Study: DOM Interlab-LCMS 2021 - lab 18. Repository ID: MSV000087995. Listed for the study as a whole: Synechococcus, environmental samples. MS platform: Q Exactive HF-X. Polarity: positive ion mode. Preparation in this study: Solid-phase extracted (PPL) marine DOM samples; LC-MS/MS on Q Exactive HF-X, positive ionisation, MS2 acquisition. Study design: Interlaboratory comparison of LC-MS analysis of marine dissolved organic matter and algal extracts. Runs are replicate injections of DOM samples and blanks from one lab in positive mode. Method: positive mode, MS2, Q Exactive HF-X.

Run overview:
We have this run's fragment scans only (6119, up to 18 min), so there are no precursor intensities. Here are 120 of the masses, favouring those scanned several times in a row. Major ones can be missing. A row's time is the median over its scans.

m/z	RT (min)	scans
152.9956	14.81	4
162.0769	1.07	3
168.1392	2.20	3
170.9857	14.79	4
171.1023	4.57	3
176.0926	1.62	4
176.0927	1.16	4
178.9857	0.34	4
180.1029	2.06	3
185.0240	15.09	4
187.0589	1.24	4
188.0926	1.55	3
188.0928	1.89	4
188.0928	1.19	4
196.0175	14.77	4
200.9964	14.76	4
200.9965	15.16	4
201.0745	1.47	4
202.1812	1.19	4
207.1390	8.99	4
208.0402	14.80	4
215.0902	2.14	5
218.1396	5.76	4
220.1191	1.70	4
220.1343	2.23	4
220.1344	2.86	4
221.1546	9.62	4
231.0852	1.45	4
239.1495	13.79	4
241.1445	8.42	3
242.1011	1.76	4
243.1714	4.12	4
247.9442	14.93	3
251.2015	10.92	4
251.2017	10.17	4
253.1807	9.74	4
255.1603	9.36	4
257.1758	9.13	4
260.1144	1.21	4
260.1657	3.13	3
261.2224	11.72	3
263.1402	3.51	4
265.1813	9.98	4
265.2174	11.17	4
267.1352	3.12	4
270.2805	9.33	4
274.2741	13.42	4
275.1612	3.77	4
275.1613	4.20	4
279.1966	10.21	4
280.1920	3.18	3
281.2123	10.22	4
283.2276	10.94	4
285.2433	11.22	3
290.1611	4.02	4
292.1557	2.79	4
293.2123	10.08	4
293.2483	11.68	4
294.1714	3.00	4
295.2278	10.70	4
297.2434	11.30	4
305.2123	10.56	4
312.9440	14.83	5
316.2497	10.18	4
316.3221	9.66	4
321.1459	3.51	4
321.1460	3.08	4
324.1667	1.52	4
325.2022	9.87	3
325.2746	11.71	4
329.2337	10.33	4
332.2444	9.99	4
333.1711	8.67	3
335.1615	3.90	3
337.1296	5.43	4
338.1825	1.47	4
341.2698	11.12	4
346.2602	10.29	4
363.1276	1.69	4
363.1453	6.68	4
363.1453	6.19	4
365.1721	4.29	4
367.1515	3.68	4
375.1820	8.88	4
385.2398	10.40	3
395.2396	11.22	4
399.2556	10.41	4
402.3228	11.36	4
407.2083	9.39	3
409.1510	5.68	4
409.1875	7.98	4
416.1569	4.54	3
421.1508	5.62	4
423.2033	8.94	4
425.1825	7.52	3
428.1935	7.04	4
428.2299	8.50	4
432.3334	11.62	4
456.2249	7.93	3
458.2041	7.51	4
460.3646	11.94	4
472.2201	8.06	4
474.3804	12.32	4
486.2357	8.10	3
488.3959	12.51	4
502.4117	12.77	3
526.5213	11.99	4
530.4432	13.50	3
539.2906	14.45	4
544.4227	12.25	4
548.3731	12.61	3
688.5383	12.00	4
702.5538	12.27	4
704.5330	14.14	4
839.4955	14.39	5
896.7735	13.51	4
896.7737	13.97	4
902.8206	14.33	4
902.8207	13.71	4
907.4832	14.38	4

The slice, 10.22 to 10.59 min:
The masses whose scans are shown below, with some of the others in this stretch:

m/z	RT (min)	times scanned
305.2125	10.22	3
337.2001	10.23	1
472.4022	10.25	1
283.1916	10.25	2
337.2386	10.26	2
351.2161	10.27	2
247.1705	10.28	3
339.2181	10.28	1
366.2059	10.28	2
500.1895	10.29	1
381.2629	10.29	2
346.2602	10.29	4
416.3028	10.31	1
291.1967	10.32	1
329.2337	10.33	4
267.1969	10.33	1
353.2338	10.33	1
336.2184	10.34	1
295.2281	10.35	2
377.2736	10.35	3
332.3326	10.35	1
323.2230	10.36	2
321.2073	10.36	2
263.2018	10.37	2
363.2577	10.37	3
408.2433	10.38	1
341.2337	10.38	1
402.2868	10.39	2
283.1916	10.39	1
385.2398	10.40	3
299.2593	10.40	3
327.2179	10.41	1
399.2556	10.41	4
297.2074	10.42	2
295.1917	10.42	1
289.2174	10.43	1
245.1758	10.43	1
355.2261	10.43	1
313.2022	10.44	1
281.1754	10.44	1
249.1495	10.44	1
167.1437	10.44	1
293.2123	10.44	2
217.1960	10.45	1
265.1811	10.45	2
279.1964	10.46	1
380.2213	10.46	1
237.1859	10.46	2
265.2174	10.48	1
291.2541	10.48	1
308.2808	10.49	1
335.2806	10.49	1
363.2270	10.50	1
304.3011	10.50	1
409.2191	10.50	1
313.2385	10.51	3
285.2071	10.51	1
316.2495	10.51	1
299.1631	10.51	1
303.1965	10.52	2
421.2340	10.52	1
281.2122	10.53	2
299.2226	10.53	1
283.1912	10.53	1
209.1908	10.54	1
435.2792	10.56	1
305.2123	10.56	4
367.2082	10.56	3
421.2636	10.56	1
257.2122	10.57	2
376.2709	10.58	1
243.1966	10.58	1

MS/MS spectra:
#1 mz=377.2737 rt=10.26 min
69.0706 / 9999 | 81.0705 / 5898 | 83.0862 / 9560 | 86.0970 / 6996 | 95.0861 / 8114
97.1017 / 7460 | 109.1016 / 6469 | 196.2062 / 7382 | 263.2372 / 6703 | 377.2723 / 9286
Fragments with one fitting formula: 97.1017 C7H13+, 95.0861 C7H11+, 86.0970 C5H12N+, 83.0862 C6H11+, 69.0706 C5H9+.

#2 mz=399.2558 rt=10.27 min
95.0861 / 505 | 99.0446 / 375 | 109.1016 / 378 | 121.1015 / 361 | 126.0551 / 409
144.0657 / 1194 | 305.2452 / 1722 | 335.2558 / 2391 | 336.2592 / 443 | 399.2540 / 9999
Fragments with one fitting formula: 144.0657 C6H10NO3+, 121.1015 C9H13+, 109.1016 C8H13+, 99.0446 C5H7O2+, 95.0861 C7H11+.

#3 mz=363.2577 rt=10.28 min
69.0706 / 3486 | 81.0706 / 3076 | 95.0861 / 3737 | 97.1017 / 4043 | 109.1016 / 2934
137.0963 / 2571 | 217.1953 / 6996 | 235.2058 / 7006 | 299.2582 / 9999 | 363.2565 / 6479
Fragments with one fitting formula: 109.1016 C8H13+, 97.1017 C7H13+, 95.0861 C7H11+, 81.0706 C6H9+, 69.0706 C5H9+. Tentative formulas, best first: C19H39O4S+, score 0.38.

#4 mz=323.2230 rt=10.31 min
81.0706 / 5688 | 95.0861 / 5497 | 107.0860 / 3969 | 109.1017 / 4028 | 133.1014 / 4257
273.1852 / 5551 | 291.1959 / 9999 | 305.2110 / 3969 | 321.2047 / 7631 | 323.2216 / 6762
Assigned ions: 291.1959 C18H27O3+, 81.0706 C6H9+. The ion is C19H31O4+. Estimated probability 1.00.

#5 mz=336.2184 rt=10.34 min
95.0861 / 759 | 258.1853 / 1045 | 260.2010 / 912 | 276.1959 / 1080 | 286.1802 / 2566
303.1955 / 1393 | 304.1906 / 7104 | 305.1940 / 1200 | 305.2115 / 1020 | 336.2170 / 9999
Fragments: 304.1906 C18H26NO3+, 286.1802 C18H24NO2+, 276.1959 C17H26NO2+, 258.1853 C17H24NO+. The ion is C19H30NO4+. Estimated probability 0.96.

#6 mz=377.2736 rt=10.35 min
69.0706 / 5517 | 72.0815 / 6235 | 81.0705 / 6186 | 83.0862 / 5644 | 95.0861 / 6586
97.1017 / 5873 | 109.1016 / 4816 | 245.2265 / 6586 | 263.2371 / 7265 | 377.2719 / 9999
Fragments with one fitting formula: 97.1017 C7H13+, 95.0861 C7H11+, 83.0862 C6H11+, 81.0705 C6H9+, 72.0815 C4H10N+.

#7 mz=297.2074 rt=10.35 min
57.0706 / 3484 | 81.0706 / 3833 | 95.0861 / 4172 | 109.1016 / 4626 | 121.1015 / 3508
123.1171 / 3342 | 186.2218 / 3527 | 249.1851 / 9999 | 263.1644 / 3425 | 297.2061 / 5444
Best ion formula, uncertain: C17H29O4+. Estimated probability 0.86.

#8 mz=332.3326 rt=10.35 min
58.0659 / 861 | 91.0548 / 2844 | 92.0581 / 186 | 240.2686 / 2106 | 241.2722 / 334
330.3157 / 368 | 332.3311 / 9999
The ion is C23H42N+. Estimated probability 1.00. Likely class: Benzene and substituted derivatives.

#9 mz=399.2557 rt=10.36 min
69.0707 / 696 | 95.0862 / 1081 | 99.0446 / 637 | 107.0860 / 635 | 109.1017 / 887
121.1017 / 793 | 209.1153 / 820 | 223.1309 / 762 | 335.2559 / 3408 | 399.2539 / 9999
Fragments with one fitting formula: 121.1017 C9H13+, 109.1017 C8H13+, 99.0446 C5H7O2+, 95.0862 C7H11+, 69.0707 C5H9+.

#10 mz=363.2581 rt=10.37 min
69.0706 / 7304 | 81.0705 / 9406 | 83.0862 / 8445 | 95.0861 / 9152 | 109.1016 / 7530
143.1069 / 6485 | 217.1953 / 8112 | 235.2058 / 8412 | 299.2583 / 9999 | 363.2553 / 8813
Best ion formula, uncertain: C18H36NO6+. The selected precursor is its M+1 isotope peak. Estimated probability 0.56.

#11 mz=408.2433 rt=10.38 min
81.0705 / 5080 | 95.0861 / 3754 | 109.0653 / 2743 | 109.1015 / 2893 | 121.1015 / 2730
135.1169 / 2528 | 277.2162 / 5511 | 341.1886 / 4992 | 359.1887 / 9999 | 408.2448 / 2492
Fragments with one fitting formula: 121.1015 C9H13+, 109.1015 C8H13+, 109.0653 C7H9O+, 95.0861 C7H11+, 81.0705 C6H9+. Tentative formulas, best first: C19H38NO6S+, score 0.66. The first would be C19H37NO6S as [M+H]+.

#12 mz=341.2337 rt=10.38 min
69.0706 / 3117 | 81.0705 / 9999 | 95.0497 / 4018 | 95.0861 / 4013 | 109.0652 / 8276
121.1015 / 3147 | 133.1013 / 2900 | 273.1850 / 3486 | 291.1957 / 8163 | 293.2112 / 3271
The ion is C19H33O5+. Estimated probability 0.99.

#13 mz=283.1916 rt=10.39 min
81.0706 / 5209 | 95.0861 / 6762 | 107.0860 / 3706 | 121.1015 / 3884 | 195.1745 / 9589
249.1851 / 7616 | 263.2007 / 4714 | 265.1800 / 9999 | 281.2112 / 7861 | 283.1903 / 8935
Neutral losses: H2O to 265.1800. Likely formula C16H26O4 ([M+H]+, ion C16H27O4+). Estimated probability 0.86.

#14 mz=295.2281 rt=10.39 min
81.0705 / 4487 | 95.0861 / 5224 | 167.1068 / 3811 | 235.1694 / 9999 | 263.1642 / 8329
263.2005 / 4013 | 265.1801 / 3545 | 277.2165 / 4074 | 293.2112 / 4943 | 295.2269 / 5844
The ion is C18H31O3+. Estimated probability 1.00.

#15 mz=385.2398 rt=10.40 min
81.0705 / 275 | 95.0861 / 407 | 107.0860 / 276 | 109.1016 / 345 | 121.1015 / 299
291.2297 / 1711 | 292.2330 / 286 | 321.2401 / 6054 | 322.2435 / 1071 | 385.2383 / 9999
Fragments with one fitting formula: 109.1016 C8H13+, 95.0861 C7H11+.

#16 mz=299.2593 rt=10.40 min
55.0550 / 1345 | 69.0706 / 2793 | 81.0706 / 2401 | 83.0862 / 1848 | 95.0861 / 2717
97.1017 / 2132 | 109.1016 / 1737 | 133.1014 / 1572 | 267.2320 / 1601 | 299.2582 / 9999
Peaks explained: 109.1016 C8H13+, 97.1017 C7H13+, 95.0861 C7H11+, 83.0862 C6H11+, 81.0706 C6H9+, 69.0706 C5H9+. The ion is C18H35O3+. Estimated probability 1.00.

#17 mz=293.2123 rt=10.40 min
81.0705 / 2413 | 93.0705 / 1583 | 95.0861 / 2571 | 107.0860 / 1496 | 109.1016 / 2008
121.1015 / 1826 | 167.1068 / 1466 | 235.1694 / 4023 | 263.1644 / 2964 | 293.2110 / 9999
Fragment formulas: 263.1644 C16H23O3+, 235.1694 C15H23O2+. The ion is C18H29O3+. Estimated probability 1.00.

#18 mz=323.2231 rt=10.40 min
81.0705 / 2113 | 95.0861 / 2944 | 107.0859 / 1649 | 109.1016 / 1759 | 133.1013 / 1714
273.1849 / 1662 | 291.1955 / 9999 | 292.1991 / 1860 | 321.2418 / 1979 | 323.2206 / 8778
Fragments: 291.1955 C18H27O3+, 273.1849 C18H25O2+, 133.1013 C10H13+, 109.1016 C8H13+, 95.0861 C7H11+, 81.0705 C6H9+. The ion is C19H31O4+. Estimated probability 1.00.

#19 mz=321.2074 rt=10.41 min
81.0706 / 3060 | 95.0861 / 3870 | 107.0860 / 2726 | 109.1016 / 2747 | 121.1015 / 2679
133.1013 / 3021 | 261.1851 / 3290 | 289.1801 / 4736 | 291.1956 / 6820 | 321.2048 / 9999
The ion is C19H29O4+. Estimated probability 1.00.

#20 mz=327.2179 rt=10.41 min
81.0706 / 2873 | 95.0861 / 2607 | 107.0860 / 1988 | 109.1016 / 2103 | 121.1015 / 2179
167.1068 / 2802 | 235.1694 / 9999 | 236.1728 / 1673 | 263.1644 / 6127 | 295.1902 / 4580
Neutral losses: CH4O to 295.1902. Assigned ions: 263.1644 C16H23O3+, 235.1694 C15H23O2+. Likely formula C18H30O5 ([M+H]+, ion C18H31O5+). Estimated probability 0.77.

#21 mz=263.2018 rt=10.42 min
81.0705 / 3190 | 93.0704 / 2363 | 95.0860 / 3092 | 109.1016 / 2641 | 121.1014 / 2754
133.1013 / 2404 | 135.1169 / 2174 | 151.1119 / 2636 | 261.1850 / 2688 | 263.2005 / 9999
The ion is C17H27O2+. Estimated probability 1.00.

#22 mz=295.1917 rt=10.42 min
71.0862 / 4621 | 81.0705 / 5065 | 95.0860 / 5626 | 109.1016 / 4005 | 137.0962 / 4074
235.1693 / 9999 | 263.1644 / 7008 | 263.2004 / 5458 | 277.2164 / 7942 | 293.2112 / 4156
Likely formula C17H26O4 ([M+H]+, ion C17H27O4+). Estimated probability 0.90.

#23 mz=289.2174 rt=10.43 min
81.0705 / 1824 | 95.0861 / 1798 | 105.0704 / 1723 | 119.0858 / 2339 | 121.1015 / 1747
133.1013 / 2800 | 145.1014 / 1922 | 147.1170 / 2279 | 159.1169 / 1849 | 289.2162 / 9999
The ion is C19H29O2+. Estimated probability 1.00.

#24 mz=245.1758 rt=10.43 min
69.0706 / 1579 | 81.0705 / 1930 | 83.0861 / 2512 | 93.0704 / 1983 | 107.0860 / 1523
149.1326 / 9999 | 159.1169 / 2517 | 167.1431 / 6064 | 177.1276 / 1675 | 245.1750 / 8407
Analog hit: Dodecanedioic acid | O=C(O)CCCCCCCCCCC(=O)O | [M+H]+ | delta +14.0157 | +CH2. That gives C13H24O4 ([M+H]+). Suggests one more CH2 (methylated form or homolog).

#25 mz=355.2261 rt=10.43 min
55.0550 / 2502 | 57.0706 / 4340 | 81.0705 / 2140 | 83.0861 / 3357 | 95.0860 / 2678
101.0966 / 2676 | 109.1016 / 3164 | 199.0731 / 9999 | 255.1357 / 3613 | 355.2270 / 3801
Likely formula C16H35O6P ([M+H]+, ion C16H36O6P+). A better scan would help confirm this. Estimated probability 0.79.
Structure candidates for C16H35O6P [M+H]+, most likely first:
- CCCCOCCOP(=O)(OCCCC)OCCOCCCC (in silico): 0.12
- something else: 0.88

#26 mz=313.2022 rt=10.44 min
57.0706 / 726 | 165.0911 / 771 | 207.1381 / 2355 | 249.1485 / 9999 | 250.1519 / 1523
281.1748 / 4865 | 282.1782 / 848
Neutral losses: CH4O to 281.1748. Likely formula C17H28O5 ([M+H]+, ion C17H29O5+). Estimated probability 0.86.

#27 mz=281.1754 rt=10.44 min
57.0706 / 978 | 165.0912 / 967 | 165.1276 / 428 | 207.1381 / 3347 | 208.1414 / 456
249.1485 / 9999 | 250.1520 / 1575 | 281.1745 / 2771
The ion is C16H25O4+. Estimated probability 1.00.

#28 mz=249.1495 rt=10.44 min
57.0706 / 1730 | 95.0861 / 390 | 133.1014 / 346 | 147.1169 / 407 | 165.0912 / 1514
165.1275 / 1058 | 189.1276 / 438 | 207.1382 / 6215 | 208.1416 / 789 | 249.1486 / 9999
The ion is C15H21O3+. Estimated probability 1.00.

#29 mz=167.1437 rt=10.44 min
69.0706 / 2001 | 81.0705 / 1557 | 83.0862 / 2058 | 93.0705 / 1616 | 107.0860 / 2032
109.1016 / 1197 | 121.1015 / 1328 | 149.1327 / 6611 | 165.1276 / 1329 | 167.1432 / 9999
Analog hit: 12-Hydroxy lauric acid | O=C(O)CCCCCCCCCCCO | [M+H-2H2O]+ | delta -14.0157 | -CH2. That gives C11H19O+. Treat the relationship as a lead only.

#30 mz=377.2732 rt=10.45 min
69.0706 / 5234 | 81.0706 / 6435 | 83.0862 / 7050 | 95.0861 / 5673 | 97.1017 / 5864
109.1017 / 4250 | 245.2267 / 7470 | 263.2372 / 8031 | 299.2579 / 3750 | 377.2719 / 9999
Fragments with one fitting formula: 97.1017 C7H13+, 95.0861 C7H11+, 83.0862 C6H11+, 81.0706 C6H9+, 69.0706 C5H9+. Tentative formulas, best first: C20H41O4S+, score 0.88. The first would be C20H40O4S as [M+H]+.

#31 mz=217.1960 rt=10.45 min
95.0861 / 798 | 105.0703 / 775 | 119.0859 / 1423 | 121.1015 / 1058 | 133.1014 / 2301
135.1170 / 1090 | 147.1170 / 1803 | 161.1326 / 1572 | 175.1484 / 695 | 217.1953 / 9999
The ion is C16H25+. Estimated probability 1.00.

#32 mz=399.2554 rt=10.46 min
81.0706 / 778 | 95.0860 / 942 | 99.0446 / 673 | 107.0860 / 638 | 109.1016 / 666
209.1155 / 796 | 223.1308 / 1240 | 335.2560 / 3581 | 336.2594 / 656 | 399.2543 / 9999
Fragments with one fitting formula: 109.1016 C8H13+, 107.0860 C8H11+, 99.0446 C5H7O2+, 95.0860 C7H11+, 81.0706 C6H9+.

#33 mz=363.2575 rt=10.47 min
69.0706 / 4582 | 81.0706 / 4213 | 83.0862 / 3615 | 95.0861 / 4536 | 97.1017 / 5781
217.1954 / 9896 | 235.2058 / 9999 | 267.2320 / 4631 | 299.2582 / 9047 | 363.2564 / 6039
Fragments with one fitting formula: 97.1017 C7H13+, 95.0861 C7H11+, 83.0862 C6H11+, 81.0706 C6H9+, 69.0706 C5H9+. Tentative formulas, best first: C19H39O4S+, score 0.40.

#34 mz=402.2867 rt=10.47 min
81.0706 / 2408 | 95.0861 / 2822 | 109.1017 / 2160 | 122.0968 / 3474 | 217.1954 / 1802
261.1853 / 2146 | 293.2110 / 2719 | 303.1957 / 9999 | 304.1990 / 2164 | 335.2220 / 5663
Assigned product ions: 335.2220 C20H31O4+, 303.1957 C19H27O3+, 293.2110 C18H29O3+, 109.1017 C8H13+, 95.0861 C7H11+, 81.0706 C6H9+. The ion is C21H40NO6+. Estimated probability 0.99.

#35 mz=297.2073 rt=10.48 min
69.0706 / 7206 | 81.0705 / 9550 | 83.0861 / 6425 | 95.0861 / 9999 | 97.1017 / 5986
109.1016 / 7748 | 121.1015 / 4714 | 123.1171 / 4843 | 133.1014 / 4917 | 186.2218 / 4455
Assigned product ions: 109.1016 C8H13+, 97.1017 C7H13+, 95.0861 C7H11+, 83.0861 C6H11+, 81.0705 C6H9+, 69.0706 C5H9+. The ion is C17H29O4+. Estimated probability 0.93.

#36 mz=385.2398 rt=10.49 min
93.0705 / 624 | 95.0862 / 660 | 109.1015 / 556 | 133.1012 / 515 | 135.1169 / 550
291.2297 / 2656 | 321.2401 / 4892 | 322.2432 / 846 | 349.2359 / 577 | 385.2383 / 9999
Fragments with one fitting formula: 135.1169 C10H15+, 133.1012 C10H13+, 109.1015 C8H13+, 95.0862 C7H11+, 93.0705 C7H9+.

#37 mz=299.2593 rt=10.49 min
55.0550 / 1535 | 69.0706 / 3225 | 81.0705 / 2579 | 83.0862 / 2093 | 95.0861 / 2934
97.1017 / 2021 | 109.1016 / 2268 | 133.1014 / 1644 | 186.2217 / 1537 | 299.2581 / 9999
Fragment formulas: 95.0861 C7H11+, 69.0706 C5H9+. The ion is C18H35O3+. Estimated probability 1.00.

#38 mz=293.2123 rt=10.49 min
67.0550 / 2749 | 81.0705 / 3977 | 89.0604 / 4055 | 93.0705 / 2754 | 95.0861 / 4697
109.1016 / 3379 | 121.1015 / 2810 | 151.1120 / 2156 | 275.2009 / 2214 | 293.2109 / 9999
The ion is C18H29O3+. Estimated probability 1.00. Likely class: Fatty Acyls.

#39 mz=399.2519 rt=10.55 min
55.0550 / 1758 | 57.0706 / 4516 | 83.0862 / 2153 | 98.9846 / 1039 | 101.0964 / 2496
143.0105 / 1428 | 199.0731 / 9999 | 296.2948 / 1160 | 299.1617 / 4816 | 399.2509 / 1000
Tri(butoxyethyl)phosphate, C18H39O7P, [M+H]+, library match (level 2). SMILES CCCCOCCOP(=O)(OCCOCCCC)OCCOCCCC

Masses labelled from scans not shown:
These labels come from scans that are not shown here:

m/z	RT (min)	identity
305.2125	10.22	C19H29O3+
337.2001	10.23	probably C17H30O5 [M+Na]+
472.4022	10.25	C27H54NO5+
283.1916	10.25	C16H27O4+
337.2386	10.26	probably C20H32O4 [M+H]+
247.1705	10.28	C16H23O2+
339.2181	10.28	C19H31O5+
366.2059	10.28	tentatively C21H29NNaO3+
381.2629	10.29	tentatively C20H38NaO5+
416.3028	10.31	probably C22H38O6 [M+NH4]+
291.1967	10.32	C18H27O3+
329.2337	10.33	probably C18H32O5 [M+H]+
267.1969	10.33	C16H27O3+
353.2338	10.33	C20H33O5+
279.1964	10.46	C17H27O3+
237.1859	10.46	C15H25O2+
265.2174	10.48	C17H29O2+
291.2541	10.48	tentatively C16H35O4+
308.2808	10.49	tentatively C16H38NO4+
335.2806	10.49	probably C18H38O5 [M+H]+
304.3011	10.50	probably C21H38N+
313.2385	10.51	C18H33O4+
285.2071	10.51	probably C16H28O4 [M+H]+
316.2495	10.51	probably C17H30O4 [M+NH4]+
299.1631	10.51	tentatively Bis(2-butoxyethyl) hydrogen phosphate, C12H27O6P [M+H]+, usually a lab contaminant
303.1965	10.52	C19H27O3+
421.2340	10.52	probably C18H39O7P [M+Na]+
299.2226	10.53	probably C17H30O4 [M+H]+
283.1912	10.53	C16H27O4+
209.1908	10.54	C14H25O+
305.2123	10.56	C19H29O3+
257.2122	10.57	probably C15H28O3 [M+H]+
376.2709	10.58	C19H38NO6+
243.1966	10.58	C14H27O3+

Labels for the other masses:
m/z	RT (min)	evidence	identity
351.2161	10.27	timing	probably [M+Na]+ of the molecule that gives 329.2337 (C18H32O5)
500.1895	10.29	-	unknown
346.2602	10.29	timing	probably [M+NH4]+ of the molecule that gives 329.2337 (C18H32O5)
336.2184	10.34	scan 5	C19H30NO4+
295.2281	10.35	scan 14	C18H31O3+
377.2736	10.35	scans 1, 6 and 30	unknown
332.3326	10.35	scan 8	C23H42N+
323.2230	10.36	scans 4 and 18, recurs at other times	C19H31O4+ (perhaps background, or a peak's tail)
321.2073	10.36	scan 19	C19H29O4+
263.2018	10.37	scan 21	C17H27O2+
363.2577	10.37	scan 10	perhaps an isotope peak of C18H36NO6+
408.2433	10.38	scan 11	unknown
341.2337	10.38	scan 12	C19H33O5+
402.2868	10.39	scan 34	C21H40NO6+
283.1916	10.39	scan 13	probably C16H26O4 [M+H]+
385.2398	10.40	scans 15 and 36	unknown
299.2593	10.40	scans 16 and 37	C18H35O3+
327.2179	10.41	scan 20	probably C18H30O5 [M+H]+
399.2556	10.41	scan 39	putatively Tri(butoxyethyl)phosphate, C18H39O7P [M+H]+, usually a lab contaminant
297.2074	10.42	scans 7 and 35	tentatively C17H29O4+
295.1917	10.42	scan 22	probably C17H26O4 [M+H]+
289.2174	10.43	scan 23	C19H29O2+
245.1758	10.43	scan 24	probably C13H24O4 [M+H]+
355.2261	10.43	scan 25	probably C16H35O6P [M+H]+
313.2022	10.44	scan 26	probably C17H28O5 [M+H]+
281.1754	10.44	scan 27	C16H25O4+
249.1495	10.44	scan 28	C15H21O3+
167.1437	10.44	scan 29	C11H19O+
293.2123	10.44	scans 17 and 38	C18H29O3+
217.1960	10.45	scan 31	C16H25+
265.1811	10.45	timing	probably [M+H-H2O]+ of the molecule that gives 283.1916 (C16H26O4)
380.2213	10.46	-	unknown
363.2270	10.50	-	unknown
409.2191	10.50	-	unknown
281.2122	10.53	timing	probably [M+H-H2O]+ of the molecule that gives 316.2495 (C17H30O4)
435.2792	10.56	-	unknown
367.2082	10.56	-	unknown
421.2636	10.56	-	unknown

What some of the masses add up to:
- At 10.33 min, 3 masses probably come from one molecule, C18H32O5: 329.2337 [M+H]+, 351.2161 [M+Na]+ and 346.2602 [M+NH4]+.
- At 10.39 min, 2 masses probably come from one molecule, C16H26O4: 283.1916 [M+H]+ and 265.1811 [M+H-H2O]+.
- At 10.51 min, 2 masses probably come from one molecule, C17H30O4: 316.2495 [M+NH4]+ and 281.2122 [M+H-H2O]+.